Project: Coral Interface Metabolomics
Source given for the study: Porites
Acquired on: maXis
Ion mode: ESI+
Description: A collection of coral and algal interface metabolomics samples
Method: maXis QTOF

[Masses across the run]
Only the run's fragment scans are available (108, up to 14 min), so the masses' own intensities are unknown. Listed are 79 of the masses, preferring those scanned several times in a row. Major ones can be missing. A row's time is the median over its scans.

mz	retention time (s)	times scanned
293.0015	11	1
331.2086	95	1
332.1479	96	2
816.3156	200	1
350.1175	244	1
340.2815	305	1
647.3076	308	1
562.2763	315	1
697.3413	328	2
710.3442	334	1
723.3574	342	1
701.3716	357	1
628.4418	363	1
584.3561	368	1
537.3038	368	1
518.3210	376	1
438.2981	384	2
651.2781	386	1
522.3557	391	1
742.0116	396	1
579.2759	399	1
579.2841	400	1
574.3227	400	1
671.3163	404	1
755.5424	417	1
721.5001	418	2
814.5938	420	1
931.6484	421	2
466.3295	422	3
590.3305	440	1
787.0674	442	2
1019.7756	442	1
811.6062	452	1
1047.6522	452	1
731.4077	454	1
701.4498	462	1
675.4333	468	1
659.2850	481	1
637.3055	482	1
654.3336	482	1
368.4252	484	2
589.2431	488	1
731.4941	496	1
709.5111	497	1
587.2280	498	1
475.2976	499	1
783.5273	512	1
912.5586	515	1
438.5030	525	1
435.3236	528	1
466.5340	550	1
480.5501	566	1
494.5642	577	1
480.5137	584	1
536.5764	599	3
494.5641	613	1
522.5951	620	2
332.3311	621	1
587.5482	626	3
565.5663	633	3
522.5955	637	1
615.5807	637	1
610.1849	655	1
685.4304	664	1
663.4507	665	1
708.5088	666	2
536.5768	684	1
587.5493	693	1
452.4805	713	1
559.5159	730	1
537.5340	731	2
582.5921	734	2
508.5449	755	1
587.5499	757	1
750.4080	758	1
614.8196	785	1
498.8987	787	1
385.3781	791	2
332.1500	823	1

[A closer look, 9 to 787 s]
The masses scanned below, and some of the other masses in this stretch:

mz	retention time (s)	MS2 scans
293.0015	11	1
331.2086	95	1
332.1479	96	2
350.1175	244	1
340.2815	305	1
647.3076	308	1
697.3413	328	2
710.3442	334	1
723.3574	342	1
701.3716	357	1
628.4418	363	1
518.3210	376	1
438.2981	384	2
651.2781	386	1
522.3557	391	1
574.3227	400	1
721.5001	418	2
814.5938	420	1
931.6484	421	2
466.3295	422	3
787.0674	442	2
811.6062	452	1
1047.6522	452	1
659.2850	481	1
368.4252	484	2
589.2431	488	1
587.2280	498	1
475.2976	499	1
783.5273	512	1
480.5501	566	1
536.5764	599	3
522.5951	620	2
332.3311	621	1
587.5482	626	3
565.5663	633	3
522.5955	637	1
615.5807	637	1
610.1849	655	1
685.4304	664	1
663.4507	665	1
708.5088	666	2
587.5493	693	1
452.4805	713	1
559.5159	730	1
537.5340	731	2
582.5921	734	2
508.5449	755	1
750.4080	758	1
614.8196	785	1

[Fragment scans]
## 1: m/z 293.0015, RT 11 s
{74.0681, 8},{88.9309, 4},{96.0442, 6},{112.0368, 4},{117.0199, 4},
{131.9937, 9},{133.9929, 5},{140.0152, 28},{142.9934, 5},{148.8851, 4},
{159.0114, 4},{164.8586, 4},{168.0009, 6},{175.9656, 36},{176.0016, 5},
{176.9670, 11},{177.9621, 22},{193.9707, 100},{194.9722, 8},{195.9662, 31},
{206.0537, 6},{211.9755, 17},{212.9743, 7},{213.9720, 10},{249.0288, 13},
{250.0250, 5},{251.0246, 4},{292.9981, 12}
Likely inorganic or metal-containing ion. Estimated probability 0.80.

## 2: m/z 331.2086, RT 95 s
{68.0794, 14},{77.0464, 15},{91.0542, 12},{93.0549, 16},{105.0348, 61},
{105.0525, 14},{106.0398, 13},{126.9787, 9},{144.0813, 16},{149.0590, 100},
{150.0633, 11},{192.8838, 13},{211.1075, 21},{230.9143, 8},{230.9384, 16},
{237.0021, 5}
Fragments with one fitting formula: 93.0549 C3H9O3+, 91.0542 C7H7+. Formula: undetermined. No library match.

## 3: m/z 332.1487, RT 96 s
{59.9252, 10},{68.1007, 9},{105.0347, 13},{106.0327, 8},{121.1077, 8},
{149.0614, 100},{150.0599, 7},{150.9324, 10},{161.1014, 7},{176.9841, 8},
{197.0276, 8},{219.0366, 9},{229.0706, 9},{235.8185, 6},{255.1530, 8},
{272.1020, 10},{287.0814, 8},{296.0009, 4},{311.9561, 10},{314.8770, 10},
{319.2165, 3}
Best ion formula, uncertain: C18H22NO5+. Some main peaks are unassigned, so the spectrum may be mixed.

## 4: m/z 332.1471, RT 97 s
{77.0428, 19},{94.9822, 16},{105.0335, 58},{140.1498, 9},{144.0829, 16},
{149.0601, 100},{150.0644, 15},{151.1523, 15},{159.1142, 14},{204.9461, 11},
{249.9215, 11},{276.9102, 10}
Tentatively Diethylene glycol dibenzoate, O=C(OCCOCCOC(=O)c1ccccc1)c1ccccc1 (C18H18O5, [M+NH4]+). Estimated probability 0.53.
Ranked candidates for C18H18O5 [M+NH4]+:
  53% Diethylene glycol dibenzoate, O=C(OCCOCCOC(=O)c1ccccc1)c1ccccc1
  47% other

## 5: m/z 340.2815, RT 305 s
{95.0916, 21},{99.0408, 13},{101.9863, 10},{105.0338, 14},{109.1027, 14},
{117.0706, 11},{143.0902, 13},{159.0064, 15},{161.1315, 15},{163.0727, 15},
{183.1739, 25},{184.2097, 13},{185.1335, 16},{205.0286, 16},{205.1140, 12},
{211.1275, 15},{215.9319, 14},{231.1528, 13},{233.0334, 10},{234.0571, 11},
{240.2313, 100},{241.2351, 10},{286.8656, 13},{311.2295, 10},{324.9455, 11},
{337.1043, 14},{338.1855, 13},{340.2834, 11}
Best ion formula, uncertain: C18H39NNaO3+. Another ion of the same compound would help confirm this.

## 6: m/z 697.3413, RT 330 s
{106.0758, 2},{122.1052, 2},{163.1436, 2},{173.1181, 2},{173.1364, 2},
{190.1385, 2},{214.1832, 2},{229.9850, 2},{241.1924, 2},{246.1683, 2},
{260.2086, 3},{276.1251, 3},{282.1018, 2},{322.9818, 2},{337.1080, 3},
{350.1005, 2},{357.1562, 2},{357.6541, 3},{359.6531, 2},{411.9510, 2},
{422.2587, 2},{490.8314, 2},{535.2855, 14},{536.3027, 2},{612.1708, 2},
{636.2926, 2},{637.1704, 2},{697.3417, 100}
Fragments with one fitting formula: 173.1181 C9H17O3+, 163.1436 C7H19N2O2+. Formula: undetermined. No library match.

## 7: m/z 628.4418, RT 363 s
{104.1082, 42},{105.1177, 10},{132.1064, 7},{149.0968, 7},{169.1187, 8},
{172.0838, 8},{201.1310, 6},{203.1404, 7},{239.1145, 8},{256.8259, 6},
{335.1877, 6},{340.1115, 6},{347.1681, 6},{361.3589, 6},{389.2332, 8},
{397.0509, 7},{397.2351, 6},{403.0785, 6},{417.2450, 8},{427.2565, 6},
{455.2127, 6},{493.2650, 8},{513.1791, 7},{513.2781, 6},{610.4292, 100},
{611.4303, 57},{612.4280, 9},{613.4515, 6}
Best ion formula, uncertain: C34H62NO9+. Estimated probability 0.81.

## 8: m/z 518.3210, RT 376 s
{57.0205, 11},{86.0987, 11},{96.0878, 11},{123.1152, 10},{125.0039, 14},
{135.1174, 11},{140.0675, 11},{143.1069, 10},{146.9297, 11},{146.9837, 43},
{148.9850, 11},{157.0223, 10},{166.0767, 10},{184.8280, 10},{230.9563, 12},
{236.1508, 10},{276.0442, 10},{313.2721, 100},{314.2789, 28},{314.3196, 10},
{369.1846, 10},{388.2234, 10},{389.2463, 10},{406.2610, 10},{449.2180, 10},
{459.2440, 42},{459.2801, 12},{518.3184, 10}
A weak lead: PC O-16:0, C24H50NO7P, [M+Na]+. Estimated probability 0.58.

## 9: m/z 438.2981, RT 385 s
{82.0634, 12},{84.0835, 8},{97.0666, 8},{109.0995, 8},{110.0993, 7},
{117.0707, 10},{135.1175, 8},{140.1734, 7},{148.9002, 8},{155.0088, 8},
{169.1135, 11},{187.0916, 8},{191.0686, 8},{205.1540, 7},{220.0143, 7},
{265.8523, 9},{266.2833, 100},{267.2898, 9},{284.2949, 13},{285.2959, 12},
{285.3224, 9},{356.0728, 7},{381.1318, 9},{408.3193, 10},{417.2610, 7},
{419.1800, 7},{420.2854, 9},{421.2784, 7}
A weak lead: LPE O-16:1, C21H44NO6P, [M+H]+. Estimated probability 0.58.

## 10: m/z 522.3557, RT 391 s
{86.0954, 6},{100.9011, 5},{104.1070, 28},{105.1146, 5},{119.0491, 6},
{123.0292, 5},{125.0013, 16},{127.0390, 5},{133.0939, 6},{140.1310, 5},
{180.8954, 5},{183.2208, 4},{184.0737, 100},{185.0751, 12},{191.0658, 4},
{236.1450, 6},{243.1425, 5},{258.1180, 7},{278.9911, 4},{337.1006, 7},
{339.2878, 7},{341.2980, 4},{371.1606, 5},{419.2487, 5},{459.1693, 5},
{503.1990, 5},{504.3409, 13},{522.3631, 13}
Lipid: LPC 18:1 (C26H52NO7P, [M+H]+).

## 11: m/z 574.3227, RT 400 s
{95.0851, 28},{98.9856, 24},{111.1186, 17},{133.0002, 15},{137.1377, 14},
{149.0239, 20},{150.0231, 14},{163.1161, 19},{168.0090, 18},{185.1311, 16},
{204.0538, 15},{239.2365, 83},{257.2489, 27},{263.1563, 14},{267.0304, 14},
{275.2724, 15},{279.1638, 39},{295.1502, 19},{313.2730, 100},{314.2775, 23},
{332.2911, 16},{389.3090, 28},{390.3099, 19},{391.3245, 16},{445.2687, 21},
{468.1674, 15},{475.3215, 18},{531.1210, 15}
Fragments with one fitting formula: 95.0851 C7H11+. Formula: undetermined. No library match.

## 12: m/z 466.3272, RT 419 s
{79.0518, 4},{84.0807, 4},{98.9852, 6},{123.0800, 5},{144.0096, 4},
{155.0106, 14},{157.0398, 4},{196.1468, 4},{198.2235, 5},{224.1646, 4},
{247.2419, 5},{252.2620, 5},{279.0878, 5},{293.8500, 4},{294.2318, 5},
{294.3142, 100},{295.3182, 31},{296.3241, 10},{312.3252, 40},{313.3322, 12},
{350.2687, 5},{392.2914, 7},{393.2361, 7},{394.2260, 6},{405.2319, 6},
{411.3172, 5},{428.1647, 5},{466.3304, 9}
Ion C23H49NO6P+, likely [M+H]+ of C23H48NO6P; structure open. Estimated probability 0.91. Likely class: Glycerophospholipids.
Ranked candidates for C23H48NO6P [M+H]+:
  9% CCCCCCCCC=CCCCCCCCCNCCOP(=O)(O)OCC(O)CO (in silico)
  91% other

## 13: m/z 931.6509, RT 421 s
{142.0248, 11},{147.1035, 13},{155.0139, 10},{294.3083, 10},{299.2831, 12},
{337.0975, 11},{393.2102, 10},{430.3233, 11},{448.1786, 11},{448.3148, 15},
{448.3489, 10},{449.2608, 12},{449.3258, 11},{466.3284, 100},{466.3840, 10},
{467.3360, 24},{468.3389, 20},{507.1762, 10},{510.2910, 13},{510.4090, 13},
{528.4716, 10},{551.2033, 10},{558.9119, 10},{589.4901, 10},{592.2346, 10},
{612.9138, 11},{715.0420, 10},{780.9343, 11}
Elutes with scan 12, and together they fit one molecule, C23H48NO6P, as [M+H]+ there and [2M+H]+ here. That would make the ion C46H97N2O12P2+.

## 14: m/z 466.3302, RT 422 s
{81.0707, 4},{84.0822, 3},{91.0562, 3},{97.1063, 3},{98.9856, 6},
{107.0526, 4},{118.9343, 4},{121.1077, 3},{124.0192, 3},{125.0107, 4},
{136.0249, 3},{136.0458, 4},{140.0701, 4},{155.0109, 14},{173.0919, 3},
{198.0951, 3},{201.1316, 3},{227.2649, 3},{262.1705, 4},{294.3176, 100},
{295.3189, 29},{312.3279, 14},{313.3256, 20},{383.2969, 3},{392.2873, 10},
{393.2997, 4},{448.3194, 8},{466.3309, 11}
Ion formula C23H49NO6P+; adduct and structure open. A better scan would help confirm this.

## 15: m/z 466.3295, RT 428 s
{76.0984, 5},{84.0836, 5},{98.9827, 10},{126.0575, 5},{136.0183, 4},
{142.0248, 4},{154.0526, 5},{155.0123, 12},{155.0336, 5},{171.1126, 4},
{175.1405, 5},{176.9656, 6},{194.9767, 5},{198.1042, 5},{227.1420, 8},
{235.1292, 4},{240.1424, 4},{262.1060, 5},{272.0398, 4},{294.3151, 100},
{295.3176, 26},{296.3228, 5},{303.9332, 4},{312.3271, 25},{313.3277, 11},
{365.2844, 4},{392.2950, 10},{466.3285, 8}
A weak lead: LPE O-18:1, C23H48NO6P, [M+H]+. A better scan would help confirm this. Estimated probability 0.56.

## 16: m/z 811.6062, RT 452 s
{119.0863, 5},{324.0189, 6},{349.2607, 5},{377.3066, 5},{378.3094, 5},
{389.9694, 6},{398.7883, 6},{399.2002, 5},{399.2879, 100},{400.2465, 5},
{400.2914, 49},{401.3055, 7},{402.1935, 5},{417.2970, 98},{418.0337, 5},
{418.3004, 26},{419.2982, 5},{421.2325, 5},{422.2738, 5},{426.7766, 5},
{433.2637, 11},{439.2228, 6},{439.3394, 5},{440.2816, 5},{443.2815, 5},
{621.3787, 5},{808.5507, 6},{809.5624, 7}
Ion formula C48H84NaO8+; adduct and structure open. Estimated probability 0.98.

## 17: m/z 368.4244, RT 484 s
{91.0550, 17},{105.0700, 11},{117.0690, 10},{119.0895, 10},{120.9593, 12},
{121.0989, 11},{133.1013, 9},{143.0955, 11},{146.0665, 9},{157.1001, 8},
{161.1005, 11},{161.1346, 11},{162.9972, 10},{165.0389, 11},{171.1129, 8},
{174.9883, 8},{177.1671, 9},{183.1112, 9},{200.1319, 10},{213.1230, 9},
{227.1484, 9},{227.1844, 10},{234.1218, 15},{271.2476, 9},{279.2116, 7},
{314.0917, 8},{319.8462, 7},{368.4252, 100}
Best ion formula, uncertain: C25H54N+.

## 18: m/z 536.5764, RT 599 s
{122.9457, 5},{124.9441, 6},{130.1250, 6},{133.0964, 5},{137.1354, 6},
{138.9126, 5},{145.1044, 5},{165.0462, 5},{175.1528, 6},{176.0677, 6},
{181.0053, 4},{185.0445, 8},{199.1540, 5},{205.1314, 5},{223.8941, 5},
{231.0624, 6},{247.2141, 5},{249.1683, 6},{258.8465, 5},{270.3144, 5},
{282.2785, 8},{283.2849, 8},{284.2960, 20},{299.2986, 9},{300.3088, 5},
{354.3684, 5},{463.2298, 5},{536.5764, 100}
Best ion formula, uncertain: C36H74NO+.

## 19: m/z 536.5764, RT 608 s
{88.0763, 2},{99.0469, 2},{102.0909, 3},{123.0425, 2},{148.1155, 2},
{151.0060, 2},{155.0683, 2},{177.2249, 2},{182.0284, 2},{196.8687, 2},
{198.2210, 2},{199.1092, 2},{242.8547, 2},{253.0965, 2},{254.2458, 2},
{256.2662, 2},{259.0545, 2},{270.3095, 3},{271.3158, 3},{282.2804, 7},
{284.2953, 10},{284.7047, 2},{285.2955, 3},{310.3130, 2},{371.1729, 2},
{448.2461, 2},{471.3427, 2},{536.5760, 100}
Best ion formula, uncertain: C36H74NO+.

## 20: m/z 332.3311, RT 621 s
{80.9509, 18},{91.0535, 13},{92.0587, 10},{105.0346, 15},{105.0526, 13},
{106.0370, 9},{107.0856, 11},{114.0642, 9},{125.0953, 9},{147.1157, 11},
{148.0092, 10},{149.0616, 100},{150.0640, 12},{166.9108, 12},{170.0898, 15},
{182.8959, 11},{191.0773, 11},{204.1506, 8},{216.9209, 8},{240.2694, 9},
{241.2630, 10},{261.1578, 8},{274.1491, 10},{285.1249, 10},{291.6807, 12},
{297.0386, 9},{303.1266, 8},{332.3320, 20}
Best ion formula, uncertain: C23H42N+. Some main peaks are unassigned, so the spectrum may be mixed.

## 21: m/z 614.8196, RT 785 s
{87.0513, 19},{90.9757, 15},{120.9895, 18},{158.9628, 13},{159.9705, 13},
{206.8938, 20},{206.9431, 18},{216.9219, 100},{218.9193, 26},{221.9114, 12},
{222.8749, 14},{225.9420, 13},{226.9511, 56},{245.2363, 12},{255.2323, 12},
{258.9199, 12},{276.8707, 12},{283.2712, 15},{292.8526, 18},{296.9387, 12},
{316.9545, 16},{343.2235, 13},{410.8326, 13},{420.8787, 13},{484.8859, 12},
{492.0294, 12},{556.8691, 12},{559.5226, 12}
Likely inorganic or metal-containing ion. Estimated probability 0.65.

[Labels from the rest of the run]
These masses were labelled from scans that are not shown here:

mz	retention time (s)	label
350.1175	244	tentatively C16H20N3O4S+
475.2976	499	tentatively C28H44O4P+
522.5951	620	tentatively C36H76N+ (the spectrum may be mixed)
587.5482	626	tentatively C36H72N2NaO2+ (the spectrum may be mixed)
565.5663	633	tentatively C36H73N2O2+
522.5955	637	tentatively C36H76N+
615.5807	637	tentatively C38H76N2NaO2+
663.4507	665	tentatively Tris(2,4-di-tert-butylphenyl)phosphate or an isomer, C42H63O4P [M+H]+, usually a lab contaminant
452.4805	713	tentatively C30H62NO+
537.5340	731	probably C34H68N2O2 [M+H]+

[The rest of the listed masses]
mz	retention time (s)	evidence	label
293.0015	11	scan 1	probably an inorganic or metal-containing ion
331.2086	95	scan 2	no label
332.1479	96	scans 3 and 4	tentatively Diethylene glycol dibenzoate, C18H18O5 [M+NH4]+, usually a lab contaminant
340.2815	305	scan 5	tentatively C18H39NNaO3+
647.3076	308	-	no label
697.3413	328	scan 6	no label
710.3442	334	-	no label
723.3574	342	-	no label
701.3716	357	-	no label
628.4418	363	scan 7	tentatively C34H62NO9+
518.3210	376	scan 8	tentatively PC O-16:0, C24H50NO7P [M+Na]+
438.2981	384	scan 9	tentatively LPE O-16:1, C21H44NO6P [M+H]+
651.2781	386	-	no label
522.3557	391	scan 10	LPC 18:1, C26H52NO7P [M+H]+
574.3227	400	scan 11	no label
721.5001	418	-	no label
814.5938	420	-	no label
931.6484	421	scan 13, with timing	probably [2M+H]+ of the molecule that gives 466.3295 (tentatively LPE O-18:1)
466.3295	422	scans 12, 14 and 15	tentatively LPE O-18:1, C23H48NO6P [M+H]+
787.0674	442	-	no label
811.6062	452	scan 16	C48H84NaO8+
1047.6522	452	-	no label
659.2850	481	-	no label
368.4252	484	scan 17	tentatively C25H54N+
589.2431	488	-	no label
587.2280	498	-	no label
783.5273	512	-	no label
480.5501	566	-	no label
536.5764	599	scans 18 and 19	tentatively C36H74NO+
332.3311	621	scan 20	tentatively C23H42N+ (the spectrum may be mixed)
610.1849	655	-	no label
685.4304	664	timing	probably [M+Na]+ of the molecule that gives 663.4507 (tentatively Tris(2,4-di-tert-butylphenyl)phosphate or an isomer), usually a lab contaminant
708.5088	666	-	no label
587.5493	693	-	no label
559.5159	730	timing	probably [M+Na]+ of the molecule that gives 537.5340 (C34H68N2O2)
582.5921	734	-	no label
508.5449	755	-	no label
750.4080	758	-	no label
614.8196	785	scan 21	probably an inorganic or metal-containing ion

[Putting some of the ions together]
- At 422 s, 2 masses probably come from one molecule, tentatively LPE O-18:1 (C23H48NO6P): 466.3295 [M+H]+ and 931.6484 [2M+H]+.
- At 665 s, 2 masses probably come from one molecule, tentatively Tris(2,4-di-tert-butylphenyl)phosphate or an isomer (C42H63O4P), usually a lab contaminant: 663.4507 [M+H]+ and 685.4304 [M+Na]+.
- At 731 s, 2 masses probably come from one molecule, C34H68N2O2: 537.5340 [M+H]+ and 559.5159 [M+Na]+.